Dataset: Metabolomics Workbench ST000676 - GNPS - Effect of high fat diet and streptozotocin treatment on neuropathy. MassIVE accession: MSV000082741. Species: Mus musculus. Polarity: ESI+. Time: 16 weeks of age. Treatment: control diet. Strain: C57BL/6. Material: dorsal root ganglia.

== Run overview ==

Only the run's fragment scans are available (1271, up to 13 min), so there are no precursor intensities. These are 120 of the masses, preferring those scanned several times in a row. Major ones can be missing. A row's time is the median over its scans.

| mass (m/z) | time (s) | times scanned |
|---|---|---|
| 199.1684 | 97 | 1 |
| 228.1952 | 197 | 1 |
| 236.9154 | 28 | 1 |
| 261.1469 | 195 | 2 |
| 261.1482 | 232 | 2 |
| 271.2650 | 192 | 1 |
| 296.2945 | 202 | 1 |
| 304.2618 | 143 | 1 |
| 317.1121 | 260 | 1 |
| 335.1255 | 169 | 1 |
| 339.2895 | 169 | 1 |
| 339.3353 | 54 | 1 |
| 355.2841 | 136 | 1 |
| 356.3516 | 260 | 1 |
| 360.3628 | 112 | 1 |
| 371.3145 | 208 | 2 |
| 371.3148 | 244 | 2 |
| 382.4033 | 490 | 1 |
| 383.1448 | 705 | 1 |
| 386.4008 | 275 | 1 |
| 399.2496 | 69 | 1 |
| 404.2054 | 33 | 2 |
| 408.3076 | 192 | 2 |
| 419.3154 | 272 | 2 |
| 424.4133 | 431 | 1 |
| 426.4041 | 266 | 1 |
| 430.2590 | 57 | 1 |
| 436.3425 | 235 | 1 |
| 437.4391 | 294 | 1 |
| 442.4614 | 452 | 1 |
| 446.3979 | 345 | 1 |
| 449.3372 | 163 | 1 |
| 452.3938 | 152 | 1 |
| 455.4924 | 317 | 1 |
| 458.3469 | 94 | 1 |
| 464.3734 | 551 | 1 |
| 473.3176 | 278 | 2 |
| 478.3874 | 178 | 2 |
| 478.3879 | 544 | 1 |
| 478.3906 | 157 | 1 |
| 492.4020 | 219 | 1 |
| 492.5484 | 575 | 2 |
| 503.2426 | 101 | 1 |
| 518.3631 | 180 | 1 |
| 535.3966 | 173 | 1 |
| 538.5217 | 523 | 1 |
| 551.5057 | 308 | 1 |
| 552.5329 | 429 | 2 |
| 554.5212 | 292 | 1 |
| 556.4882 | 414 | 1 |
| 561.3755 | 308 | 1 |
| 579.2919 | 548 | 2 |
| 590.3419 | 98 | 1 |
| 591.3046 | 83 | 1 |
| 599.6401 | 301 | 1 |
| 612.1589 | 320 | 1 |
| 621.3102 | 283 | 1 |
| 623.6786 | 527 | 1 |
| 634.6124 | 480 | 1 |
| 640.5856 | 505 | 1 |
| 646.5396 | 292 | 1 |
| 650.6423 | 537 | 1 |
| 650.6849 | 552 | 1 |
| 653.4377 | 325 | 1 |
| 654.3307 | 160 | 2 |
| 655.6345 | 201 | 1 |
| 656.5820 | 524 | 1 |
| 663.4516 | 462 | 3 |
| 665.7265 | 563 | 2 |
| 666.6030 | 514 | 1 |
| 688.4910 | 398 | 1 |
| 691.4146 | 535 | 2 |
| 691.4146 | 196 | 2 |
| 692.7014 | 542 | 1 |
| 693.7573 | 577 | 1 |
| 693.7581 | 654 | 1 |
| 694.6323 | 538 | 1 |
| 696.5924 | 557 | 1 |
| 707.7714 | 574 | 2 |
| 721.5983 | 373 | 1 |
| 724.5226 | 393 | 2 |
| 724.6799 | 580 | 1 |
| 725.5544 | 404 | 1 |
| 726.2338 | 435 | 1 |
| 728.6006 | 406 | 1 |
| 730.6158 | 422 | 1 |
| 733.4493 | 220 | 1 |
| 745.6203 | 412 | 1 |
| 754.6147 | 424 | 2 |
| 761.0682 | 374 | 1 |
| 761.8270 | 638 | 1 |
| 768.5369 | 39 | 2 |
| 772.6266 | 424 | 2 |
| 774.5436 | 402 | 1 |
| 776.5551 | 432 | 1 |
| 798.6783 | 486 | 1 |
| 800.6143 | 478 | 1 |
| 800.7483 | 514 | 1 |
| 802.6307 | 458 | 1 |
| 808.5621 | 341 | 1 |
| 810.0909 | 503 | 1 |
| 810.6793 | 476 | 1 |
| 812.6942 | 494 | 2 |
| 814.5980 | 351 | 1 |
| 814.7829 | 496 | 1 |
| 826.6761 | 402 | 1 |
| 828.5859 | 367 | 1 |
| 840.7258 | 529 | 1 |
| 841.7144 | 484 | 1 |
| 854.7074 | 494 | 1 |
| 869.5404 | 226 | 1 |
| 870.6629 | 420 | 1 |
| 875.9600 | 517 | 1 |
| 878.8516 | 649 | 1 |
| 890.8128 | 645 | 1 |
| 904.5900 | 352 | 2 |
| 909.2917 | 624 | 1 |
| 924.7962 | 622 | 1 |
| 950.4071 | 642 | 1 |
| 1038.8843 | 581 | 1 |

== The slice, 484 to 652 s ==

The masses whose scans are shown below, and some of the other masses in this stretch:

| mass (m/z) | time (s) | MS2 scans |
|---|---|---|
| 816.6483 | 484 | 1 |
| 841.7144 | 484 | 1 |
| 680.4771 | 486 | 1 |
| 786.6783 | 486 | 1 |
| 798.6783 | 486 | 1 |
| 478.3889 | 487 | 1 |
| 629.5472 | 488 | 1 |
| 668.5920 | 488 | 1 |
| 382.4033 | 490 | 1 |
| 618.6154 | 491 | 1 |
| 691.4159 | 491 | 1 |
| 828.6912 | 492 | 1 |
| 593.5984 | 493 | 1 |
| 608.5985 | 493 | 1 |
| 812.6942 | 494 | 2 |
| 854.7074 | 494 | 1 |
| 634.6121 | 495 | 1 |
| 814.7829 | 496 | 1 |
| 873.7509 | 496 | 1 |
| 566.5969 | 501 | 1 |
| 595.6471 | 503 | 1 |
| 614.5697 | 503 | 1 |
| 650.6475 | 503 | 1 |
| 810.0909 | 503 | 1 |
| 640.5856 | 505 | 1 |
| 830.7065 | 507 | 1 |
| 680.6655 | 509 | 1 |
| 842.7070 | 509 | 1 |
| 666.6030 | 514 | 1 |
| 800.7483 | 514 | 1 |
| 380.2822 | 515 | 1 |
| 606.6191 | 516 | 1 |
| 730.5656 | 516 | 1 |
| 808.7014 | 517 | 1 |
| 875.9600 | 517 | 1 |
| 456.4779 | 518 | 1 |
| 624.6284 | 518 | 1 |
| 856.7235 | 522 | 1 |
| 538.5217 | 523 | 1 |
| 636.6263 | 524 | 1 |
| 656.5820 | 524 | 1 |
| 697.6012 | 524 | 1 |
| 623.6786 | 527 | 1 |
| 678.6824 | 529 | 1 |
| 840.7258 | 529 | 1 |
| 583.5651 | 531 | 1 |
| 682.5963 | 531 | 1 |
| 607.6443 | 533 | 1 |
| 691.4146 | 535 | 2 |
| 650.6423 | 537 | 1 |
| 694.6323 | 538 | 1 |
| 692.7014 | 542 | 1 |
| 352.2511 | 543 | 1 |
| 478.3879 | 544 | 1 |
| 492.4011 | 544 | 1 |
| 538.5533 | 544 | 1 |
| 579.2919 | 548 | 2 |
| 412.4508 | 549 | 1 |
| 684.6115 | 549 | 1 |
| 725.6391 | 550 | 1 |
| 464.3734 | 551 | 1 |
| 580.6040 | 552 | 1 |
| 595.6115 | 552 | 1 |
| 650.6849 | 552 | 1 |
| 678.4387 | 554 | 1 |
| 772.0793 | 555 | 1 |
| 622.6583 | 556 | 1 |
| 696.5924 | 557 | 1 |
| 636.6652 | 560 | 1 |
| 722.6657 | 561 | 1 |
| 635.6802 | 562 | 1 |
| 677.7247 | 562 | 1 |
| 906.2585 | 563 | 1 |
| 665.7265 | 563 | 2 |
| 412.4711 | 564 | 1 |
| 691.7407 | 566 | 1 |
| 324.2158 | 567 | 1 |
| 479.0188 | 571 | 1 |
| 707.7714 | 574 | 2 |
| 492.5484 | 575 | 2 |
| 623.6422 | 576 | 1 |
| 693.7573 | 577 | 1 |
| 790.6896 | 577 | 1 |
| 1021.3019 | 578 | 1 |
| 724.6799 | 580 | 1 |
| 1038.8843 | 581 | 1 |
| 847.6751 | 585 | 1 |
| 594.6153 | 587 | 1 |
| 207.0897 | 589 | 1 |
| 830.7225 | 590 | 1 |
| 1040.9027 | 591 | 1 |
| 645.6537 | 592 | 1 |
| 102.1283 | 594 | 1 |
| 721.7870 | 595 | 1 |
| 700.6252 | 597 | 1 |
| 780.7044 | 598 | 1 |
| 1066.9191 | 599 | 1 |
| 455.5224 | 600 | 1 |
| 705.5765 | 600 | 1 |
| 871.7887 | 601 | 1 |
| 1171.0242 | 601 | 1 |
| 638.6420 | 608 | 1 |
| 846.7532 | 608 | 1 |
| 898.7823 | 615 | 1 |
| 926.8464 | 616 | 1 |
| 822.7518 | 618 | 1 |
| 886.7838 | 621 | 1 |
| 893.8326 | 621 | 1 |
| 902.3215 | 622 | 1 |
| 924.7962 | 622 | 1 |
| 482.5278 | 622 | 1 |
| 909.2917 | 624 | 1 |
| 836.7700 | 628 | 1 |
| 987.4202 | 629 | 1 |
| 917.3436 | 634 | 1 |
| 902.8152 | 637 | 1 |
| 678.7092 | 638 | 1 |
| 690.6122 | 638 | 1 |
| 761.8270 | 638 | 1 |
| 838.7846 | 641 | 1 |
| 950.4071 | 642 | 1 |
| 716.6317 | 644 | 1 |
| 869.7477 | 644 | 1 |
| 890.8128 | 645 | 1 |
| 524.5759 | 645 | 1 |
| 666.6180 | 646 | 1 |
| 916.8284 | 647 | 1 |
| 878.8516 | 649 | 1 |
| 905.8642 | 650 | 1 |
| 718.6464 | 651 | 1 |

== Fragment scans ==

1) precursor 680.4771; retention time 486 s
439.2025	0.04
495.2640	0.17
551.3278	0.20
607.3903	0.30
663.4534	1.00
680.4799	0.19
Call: Likely Tris(2,4-di-tert-butylphenyl)phosphate, CC(C)(C)c1ccc(OP(=O)(Oc2ccc(C(C)(C)C)cc2C(C)(C)C)Oc2ccc(C(C)(C)C)cc2C(C)(C)C)c(C(C)(C)C)c1 (C42H63O4P, [M+NH4]+). Estimated probability 0.73. Likely class: Organic phosphoric acids and derivatives.
Annotated peaks: 439.2025: C26H32O4P+; 495.2640: C30H40O4P+; 551.3278: C34H48O4P+; 607.3903: C38H56O4P+ (loss of C4H11N); 663.4534: C42H64O4P+ (loss of NH3); 680.4799: precursor
Candidates for C42H63O4P [M+NH4]+, with the chance of each: Tris(2,4-di-tert-butylphenyl)phosphate, CC(C)(C)c1ccc(OP(=O)(Oc2ccc(C(C)(C)C)cc2C(C)(C)C)Oc2ccc(C(C)(C)C)cc2C(C)(C)C)c(C(C)(C)C)c1: 0.73; tris(3,5-ditert-butylphenyl) phosphate, CC(C)(C)c1cc(OP(=O)(Oc2cc(C(C)(C)C)cc(C(C)(C)C)c2)Oc2cc(C(C)(C)C)cc(C(C)(C)C)c2)cc(C(C)(C)C)c1: 0.04; other: 0.23

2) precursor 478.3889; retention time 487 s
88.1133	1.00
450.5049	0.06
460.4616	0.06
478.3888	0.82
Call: Tentative composition C29H52NO4+. This scan alone may not settle the call.

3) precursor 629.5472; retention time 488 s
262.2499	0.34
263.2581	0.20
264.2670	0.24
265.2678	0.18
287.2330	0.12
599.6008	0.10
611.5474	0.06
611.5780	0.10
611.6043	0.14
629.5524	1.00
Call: The ion is C41H73O4+. This scan alone may not settle the call.

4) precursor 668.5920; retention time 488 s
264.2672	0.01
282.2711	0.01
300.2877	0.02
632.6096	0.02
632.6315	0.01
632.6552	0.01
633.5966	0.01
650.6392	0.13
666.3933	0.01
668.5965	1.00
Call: The ion is C42H79NNaO3+. Another ion of the same compound would help confirm this.

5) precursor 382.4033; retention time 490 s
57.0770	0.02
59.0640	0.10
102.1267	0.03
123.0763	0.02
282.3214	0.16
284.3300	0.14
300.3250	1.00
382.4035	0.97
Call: Ranked ion formulas (unconfirmed): C25H52NO+, score 0.82. Top candidate: [M+H]+ of C25H51NO. If C25H52NO+: fragment formulas: 300.3250 C19H42NO+, 284.3300 C19H42N+.

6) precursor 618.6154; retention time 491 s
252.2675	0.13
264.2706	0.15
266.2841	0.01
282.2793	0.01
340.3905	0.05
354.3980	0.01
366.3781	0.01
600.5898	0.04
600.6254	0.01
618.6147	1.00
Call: Tentative composition C41H80NO2+. Another ion of the same compound would help confirm this.

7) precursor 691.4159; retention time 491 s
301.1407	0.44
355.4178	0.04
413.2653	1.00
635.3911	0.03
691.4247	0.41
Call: Tentative composition C40H60NaO8+. Estimated probability 0.70.
Annotated peaks: 301.1407: C16H22NaO4+; 691.4247: precursor

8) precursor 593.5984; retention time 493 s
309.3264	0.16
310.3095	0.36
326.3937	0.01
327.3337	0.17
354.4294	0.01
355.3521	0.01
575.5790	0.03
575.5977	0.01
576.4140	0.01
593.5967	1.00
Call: Tentatively CCCCCCCCCCCCCCCCCC(=O)NCCNC(=O)CCCCCCCCCCCCCCCCC or a related isomer (C38H76N2O2, [M+H]+). This scan alone may not settle the call. Estimated probability 0.58.
Annotated peaks: 309.3264: C20H41N2+; 310.3095: C20H40NO+; 593.5967: precursor

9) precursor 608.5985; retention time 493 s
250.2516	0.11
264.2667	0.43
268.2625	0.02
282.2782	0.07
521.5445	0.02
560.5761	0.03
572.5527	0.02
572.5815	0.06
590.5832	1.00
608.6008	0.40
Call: ceramide; Cer 18:1;O2/21:0; C39H77NO3; [M+H]+.
Annotated peaks: 250.2516: C17H32N+; 264.2667: C18H34N+; 282.2782: C18H36NO+; 590.5832: C39H76NO2+ (loss of H2O); 608.6008: precursor

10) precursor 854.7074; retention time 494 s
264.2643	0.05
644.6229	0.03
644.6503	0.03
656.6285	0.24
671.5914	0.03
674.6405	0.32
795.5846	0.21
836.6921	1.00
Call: A weak lead: HexCer 44:2;O3, C50H95NO9, [M+H]+. Estimated probability 0.50.
Annotated peaks: 674.6405: C44H84NO3+; 836.6921: C50H94NO8+ (loss of H2O)

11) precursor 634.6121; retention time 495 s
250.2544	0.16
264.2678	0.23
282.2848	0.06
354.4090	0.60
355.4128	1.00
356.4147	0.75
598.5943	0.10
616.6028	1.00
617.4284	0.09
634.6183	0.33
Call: The ion is C41H80NO3+. Estimated probability 0.98.
Annotated peaks: 250.2544: C17H32N+; 264.2678: C18H34N+; 354.4090: C24H52N+; 598.5943: C41H76NO+ (loss of 2 H2O); 616.6028: C41H78NO2+ (loss of H2O); 634.6183: precursor

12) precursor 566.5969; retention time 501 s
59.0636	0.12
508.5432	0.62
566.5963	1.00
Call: Likely inorganic or metal-containing ion. Estimated probability 0.80.

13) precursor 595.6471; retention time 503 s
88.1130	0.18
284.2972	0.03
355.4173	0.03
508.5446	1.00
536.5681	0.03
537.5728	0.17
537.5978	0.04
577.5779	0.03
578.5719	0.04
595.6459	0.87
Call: Likely inorganic or metal-containing ion. Estimated probability 0.80.

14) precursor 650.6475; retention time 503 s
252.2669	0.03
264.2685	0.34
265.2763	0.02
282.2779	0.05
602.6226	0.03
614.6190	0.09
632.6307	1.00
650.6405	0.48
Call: Level 3: C42H83NO3 | [M+H]+ | Cer 18:1;O2/24:0 or isomer.
Annotated peaks: 252.2669: C17H34N+; 264.2685: C18H34N+; 282.2779: C18H36NO+; 614.6190: C42H80NO+ (loss of 2 H2O); 632.6307: C42H82NO2+ (loss of H2O); 650.6405: precursor

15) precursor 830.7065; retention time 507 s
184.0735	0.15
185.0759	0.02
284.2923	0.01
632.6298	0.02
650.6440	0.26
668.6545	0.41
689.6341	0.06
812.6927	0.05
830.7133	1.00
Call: Level 3: related to HexCer 42:0;O4, with -O (-15.9949 Da). Ion C48H96NO9+, neutral C48H95NO9. Treat the relationship as a lead only.

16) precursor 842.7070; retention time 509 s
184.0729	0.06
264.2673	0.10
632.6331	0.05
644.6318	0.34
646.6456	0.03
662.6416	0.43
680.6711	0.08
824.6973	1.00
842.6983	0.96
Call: Precursor loses H2O to 824.6973, C6H12O6 to 662.6416.

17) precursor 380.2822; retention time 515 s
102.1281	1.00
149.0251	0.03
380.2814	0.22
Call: Small ions: 102.1281 C6H16N+. Ranked ion formulas (unconfirmed): C19H42NO4S+, score 0.88. Top candidate: [M+H]+ of C19H41NO4S.

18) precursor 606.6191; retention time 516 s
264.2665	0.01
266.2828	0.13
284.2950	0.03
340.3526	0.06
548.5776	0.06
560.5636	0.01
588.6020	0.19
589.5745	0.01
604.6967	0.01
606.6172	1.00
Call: Tentative composition C40H80NO2+. Another ion of the same compound would help confirm this.

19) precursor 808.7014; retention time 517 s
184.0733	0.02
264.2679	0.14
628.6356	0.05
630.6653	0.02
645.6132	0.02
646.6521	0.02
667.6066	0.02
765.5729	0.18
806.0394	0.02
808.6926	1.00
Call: Precursor loses C6H10O5 to 646.6521, C6H12O6 to 628.6356.

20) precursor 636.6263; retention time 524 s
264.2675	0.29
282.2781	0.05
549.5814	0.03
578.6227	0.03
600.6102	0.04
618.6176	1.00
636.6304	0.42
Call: C41H82NO3+; most likely C41H81NO3 as [M+H]+. No structure assigned. Estimated probability 0.99.
Annotated peaks: 264.2675: C18H34N+; 282.2781: C18H36NO+; 600.6102: C41H78NO+ (loss of 2 H2O); 618.6176: C41H80NO2+ (loss of H2O); 636.6304: precursor

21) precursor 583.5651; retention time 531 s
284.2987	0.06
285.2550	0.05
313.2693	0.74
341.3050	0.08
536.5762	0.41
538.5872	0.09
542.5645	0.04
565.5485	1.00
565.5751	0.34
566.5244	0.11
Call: The ion is C37H75O4+. This scan alone may not settle the call.

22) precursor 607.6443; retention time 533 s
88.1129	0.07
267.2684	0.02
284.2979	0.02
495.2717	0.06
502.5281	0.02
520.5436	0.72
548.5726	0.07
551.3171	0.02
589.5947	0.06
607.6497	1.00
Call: Precursor loses C3H9N to 548.5726. Small ions: 88.1129 C5H14N+. Ranked ion formulas (unconfirmed): C40H83N2O+, score 0.16.

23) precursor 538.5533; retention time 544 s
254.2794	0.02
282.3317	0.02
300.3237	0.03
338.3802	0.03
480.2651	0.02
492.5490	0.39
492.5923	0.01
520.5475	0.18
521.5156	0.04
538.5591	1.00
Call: C35H72NO2+; most likely C35H71NO2 as [M+H]+. No structure assigned. Estimated probability 0.92.
Annotated peaks: 300.3237: C19H42NO+; 492.5490: C34H70N+ (loss of CH2O2); 520.5475: C35H70NO+ (loss of H2O); 538.5591: precursor

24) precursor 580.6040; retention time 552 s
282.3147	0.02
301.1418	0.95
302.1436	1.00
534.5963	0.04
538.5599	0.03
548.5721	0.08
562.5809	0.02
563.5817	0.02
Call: Tentative composition C38H78NO2+. Some main peaks are unassigned, so the spectrum may be mixed.

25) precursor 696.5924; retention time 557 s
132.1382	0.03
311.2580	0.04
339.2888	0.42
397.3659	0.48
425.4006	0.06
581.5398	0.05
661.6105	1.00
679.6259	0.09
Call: The ion is C45H78NO4+. This scan alone may not settle the call.

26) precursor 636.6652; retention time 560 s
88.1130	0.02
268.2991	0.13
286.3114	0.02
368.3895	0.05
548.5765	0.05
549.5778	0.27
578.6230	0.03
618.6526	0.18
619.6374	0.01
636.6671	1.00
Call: C42H86NO2+; most likely C42H85NO2 as [M+H]+. No structure assigned. Estimated probability 0.90.
Annotated peaks: 88.1130: C5H14N+; 268.2991: C18H38N+; 286.3114: C18H40NO+; 368.3895: C24H50NO+; 548.5765: C37H74NO+ (loss of C5H12O); 578.6230: C39H80NO+ (loss of C3H6O); 618.6526: C42H84NO+ (loss of H2O); 619.6374: C42H83O2+ (loss of NH3); 636.6671: precursor
Candidates for C42H85NO2 [M+H]+, with the chance of each: N-[(2S,3R)-3-hydroxyoctadecan-2-yl]tetracosanamide, CCCCCCCCCCCCCCCCCCCCCCCC(=O)NC(C)C(O)CCCCCCCCCCCCCCC: 0.52; N-(1-hydroxyoctadecan-2-yl)tetracosanamide, CCCCCCCCCCCCCCCCCCCCCCCC(=O)NC(CO)CCCCCCCCCCCCCCCC: 0.05; other: 0.43

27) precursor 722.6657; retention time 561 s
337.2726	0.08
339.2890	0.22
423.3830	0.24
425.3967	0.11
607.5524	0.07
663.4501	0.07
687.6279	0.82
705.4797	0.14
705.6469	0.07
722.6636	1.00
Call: Lipid: DG 42:2 (C45H84O5, [M+NH4]+).
Annotated peaks: 337.2726: C21H37O3+; 339.2890: C21H39O3+; 423.3830: C27H51O3+; 425.3967: C27H53O3+; 687.6279: C45H83O4+ (loss of H2O + NH3); 722.6636: precursor

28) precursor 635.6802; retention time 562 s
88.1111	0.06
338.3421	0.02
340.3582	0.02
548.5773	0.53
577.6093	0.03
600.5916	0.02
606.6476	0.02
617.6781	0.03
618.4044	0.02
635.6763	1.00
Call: Small ions: 88.1111 C5H14N+. Ranked ion formulas (unconfirmed): C42H87N2O+, score 0.31.

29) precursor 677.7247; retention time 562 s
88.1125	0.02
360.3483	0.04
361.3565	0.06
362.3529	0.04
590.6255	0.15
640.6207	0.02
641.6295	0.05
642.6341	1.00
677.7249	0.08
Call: Likely inorganic or metal-containing ion. Estimated probability 0.80.

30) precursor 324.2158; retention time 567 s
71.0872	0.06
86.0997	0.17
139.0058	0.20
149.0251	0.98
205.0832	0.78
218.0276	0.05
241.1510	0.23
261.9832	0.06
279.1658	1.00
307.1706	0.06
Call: Tentative composition C18H30NO4+. This spectrum alone may not be enough to confirm it.

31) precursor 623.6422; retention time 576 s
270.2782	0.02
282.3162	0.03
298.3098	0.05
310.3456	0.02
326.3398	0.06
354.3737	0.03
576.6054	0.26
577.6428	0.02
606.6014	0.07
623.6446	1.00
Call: Ranked ion formulas (unconfirmed): C40H83N2O2+, score 0.40.

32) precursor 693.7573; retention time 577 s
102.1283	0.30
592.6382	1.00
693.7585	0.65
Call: Likely inorganic or metal-containing ion. Estimated probability 0.80.

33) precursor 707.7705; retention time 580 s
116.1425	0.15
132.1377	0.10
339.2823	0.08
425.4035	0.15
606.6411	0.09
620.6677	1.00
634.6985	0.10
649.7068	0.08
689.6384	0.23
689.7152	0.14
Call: Small ions: 132.1377 C7H18NO+, 116.1425 C7H18N+.

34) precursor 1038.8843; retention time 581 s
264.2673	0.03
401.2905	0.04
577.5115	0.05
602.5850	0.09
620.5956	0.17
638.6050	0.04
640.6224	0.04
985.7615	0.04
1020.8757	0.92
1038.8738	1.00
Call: C62H120NO10+; most likely C62H119NO10 as [M+H]+. No structure assigned. Estimated probability 0.96.
Annotated peaks: 602.5850: C40H76NO2+; 620.5956: C40H78NO3+; 638.6050: C40H80NO4+; 640.6224: C40H82NO4+; 1020.8757: C62H118NO9+ (loss of H2O)

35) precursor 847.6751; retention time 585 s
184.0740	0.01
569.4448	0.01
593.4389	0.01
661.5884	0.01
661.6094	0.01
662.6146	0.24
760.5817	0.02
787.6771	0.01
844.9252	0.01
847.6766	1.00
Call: Tentative composition C53H92NaO6+.

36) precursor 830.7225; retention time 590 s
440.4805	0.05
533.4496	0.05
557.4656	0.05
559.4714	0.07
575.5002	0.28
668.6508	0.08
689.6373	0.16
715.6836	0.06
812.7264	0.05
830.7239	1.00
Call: Tentative composition C52H96NO6+. Estimated probability 0.84.
Annotated peaks: 440.4805: C29H62NO+; 559.4714: C36H63O4+; 575.5002: C37H67O4+; 668.6508: C42H86NO4+; 830.7239: precursor

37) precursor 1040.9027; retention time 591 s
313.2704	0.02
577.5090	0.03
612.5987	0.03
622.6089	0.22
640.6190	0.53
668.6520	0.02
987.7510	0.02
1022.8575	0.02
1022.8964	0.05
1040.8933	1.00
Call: Tentative composition C62H120NO10+. What was isolated is the M+2 isotope of that ion. Estimated probability 0.73.

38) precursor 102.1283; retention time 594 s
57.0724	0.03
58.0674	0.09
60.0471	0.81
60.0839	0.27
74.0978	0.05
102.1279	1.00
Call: Tentative composition C6H16N+.

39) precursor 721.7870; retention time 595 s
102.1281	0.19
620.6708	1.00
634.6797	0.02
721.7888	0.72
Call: Ranked ion formulas (unconfirmed): C48H101N2O+, score 0.83. If C48H101N2O+: fragment formulas: 620.6708 C42H86NO+, 102.1281 C6H16N+.

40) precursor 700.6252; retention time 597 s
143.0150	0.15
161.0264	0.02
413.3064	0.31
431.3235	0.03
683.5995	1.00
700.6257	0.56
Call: Tentatively octadecyl 3-(3-octadecoxy-3-oxopropyl)sulfanylpropanoate, CCCCCCCCCCCCCCCCCCOC(=O)CCSCCC(=O)OCCCCCCCCCCCCCCCCCC or a related isomer (C42H82O4S, [M+NH4]+). Estimated probability 0.52.
Annotated peaks: 143.0150: C6H7O2S+; 683.5995: C42H83O4S+ (loss of NH3); 700.6257: precursor

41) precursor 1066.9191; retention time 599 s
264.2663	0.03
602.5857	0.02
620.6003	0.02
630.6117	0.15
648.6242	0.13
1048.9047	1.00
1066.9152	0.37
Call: Tentatively CCCCCCCCCCCC=CC(O)C(COC1OC(CO)C(O)C(O)C1OC(=O)CCCCCCCCCCCCCCC)NC(=O)C(O)CCCCCCCCCCCCCCCCCCCCCCCC or a related isomer (C64H123NO10, [M+H]+). Estimated probability 0.53.
Annotated peaks: 648.6242: C42H82NO3+; 1048.9047: C64H122NO9+ (loss of H2O); 1066.9152: precursor

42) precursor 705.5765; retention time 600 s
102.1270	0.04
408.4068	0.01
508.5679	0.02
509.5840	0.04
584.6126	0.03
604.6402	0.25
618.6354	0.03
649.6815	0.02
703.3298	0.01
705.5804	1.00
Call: Comes out with scan 40, and together they fit one molecule, C42H82O4S, as [M+NH4]+ there and [M+Na]+ here. So this ion is probably C42H82NaO4S+.

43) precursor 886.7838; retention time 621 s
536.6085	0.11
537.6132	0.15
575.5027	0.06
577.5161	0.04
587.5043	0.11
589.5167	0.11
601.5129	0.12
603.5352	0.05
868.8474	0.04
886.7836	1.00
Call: The ion is C56H104NO6+.

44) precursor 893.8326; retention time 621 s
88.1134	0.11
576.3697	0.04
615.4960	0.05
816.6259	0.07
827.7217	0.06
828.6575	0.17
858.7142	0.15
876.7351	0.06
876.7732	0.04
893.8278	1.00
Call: Tentative composition C56H110NO6+. What was isolated is the M+1 isotope of that ion.

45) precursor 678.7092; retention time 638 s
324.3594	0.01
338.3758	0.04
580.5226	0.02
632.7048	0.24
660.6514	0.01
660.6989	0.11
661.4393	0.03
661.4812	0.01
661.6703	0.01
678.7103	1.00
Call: Likely inorganic or metal-containing ion. Estimated probability 0.80.

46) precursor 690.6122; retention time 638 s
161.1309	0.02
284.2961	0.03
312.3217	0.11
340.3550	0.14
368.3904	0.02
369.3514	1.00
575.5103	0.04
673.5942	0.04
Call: A weak lead: CE 20:4, C47H76O2, [M+NH4]+. Estimated probability 0.62.
Annotated peaks: 340.3550: C22H46NO+; 369.3514: C27H45+

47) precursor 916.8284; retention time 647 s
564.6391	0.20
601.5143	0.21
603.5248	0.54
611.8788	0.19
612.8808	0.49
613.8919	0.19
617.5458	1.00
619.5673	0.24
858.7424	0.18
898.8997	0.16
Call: Level 4: C58H110NO6+.
Annotated peaks: 601.5143: C39H69O4+; 603.5248: C38H69NO4+•; 617.5458: C40H73O4+; 619.5673: C40H75O4+

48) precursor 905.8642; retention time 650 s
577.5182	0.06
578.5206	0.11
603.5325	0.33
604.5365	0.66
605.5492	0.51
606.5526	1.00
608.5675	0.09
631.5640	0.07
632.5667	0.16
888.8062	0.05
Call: Tentative composition C57H113N2O5+. Another ion of the same compound would help confirm this.

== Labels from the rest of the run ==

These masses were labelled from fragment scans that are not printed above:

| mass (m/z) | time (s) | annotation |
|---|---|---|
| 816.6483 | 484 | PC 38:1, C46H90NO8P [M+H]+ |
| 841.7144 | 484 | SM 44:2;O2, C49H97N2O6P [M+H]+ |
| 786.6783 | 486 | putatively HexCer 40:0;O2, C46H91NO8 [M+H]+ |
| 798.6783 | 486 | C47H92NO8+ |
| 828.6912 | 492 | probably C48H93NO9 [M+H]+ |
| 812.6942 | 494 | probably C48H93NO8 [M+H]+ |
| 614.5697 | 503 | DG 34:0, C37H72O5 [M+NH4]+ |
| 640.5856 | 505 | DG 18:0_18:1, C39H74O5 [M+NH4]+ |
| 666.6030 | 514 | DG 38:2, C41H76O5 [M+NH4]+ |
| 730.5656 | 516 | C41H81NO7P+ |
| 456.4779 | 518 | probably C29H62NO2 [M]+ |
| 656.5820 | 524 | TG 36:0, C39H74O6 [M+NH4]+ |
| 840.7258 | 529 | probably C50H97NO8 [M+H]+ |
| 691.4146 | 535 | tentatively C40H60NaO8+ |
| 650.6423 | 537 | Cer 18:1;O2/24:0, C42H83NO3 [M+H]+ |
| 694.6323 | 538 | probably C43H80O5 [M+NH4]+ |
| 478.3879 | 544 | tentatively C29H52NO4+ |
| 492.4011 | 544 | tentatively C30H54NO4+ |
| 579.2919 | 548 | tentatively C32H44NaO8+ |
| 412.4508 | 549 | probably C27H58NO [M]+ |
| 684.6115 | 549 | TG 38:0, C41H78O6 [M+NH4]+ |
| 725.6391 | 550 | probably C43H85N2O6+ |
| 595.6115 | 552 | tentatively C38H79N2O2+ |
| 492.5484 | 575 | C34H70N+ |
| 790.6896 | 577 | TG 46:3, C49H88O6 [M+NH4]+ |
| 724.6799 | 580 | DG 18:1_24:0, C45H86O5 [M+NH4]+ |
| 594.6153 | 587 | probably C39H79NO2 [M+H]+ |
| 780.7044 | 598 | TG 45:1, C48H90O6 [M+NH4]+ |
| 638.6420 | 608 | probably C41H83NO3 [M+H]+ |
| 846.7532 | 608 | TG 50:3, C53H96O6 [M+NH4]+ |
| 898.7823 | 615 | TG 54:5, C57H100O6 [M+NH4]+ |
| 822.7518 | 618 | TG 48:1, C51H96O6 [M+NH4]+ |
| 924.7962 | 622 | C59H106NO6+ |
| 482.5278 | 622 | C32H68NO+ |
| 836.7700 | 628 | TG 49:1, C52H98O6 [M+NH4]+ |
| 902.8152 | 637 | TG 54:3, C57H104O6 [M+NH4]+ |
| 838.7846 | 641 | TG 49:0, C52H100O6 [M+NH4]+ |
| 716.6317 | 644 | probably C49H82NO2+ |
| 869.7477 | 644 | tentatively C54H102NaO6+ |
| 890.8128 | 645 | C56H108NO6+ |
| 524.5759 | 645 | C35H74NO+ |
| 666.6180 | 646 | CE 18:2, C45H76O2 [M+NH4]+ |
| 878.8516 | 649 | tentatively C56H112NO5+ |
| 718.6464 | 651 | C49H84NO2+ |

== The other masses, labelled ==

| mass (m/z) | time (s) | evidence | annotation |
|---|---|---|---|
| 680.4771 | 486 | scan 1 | likely Tris(2,4-di-tert-butylphenyl)phosphate, C42H63O4P [M+NH4]+, usually a lab contaminant |
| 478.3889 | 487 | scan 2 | tentatively C29H52NO4+ |
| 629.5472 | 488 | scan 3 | probably C41H73O4+ |
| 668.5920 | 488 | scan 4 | probably C42H79NNaO3+ |
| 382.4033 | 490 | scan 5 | unassigned |
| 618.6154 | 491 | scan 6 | tentatively C41H80NO2+ |
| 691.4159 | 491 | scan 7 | tentatively C40H60NaO8+ |
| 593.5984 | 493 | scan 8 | tentatively CCCCCCCCCCCCCCCCCC(=O)NCCNC(=O)CCCCCCCCCCCCCCCCC or an isomer, C38H76N2O2 [M+H]+, usually a lab contaminant |
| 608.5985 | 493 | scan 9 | Cer 18:1;O2/21:0, C39H77NO3 [M+H]+ |
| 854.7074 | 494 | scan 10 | tentatively HexCer 44:2;O3, C50H95NO9 [M+H]+ |
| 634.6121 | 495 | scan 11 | C41H80NO3+ |
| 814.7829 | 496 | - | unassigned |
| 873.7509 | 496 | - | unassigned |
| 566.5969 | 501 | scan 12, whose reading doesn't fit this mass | unassigned |
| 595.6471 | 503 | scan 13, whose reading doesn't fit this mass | unassigned |
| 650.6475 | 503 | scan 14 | tentatively Cer 18:1;O2/24:0 or an isomer, C42H83NO3 [M+H]+ |
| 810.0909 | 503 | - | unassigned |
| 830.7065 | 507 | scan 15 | C48H96NO9+ |
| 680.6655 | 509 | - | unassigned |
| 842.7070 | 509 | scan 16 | unassigned |
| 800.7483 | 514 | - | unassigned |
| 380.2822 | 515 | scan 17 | unassigned |
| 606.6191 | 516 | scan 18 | tentatively C40H80NO2+ |
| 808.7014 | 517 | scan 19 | unassigned |
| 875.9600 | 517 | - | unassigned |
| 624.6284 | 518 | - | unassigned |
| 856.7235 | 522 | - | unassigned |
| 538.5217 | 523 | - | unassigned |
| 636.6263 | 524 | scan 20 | probably C41H81NO3 [M+H]+ |
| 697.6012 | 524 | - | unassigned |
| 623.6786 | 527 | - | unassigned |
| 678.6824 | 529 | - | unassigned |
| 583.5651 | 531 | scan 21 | probably C37H75O4+ |
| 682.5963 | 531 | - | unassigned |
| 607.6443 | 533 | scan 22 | unassigned |
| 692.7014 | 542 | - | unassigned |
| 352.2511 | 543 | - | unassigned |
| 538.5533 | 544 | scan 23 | probably C35H71NO2 [M+H]+ |
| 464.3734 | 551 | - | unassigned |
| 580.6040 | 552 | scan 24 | tentatively C38H78NO2+ (the spectrum may be mixed) |
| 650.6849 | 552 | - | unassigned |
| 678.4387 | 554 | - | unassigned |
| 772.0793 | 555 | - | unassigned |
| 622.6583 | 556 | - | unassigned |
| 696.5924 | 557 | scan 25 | probably C45H78NO4+ |
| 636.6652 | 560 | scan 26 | probably C42H85NO2 [M+H]+ |
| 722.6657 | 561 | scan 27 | DG 42:2, C45H84O5 [M+NH4]+ |
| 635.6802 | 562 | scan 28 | unassigned |
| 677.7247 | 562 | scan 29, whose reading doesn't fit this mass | unassigned |
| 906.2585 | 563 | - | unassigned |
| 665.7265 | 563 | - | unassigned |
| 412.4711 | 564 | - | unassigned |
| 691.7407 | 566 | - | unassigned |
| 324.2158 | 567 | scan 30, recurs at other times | tentatively C18H30NO4+ (perhaps background, or a peak's tail) |
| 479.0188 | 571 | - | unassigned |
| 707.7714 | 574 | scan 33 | unassigned |
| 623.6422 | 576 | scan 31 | unassigned |
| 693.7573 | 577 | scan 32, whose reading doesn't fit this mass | unassigned |
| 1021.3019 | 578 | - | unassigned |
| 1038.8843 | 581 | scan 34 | probably C62H119NO10 [M+H]+ |
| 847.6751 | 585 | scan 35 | tentatively C53H92NaO6+ |
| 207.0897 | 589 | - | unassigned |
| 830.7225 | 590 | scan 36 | tentatively C52H96NO6+ |
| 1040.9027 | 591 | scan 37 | perhaps an isotope peak of C62H120NO10+ |
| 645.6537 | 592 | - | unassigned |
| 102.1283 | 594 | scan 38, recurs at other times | tentatively C6H16N+ (perhaps background, or a peak's tail) |
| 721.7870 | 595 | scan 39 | unassigned |
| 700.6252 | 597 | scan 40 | tentatively octadecyl 3-(3-octadecoxy-3-oxopropyl)sulfanylpropanoate or an isomer, C42H82O4S [M+NH4]+, usually a lab contaminant |
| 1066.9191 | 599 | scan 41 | tentatively CCCCCCCCCCCC=CC(O)C(COC1OC(CO)C(O)C(O)C1OC(=O)CCCCCCCCCCCCCCC)NC(=O)C(O)CCCCCCCCCCCCCCCCCCCCCCCC or an isomer, C64H123NO10 [M+H]+ |
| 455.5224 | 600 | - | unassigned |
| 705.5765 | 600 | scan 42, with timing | probably [M+Na]+ of the molecule that gives 700.6252 (C42H82O4S), usually a lab contaminant |
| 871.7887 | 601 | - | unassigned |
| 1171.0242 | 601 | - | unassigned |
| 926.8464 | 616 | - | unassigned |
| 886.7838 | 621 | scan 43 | probably C56H104NO6+ |
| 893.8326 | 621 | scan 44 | perhaps an isotope peak of C56H110NO6+ |
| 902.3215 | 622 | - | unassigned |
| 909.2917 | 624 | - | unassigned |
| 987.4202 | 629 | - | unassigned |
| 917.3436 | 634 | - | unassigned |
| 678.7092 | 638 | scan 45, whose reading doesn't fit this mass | unassigned |
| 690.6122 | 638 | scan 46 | tentatively CE 20:4, C47H76O2 [M+NH4]+ |
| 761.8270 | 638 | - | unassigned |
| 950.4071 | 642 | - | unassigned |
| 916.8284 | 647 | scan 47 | C58H110NO6+ |
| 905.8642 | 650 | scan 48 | tentatively C57H113N2O5+ |

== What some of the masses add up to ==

- At 597 s, 2 masses probably come from one molecule, tentatively octadecyl 3-(3-octadecoxy-3-oxopropyl)sulfanylpropanoate or an isomer (C42H82O4S), usually a lab contaminant: 700.6252 [M+NH4]+ and 705.5765 [M+Na]+.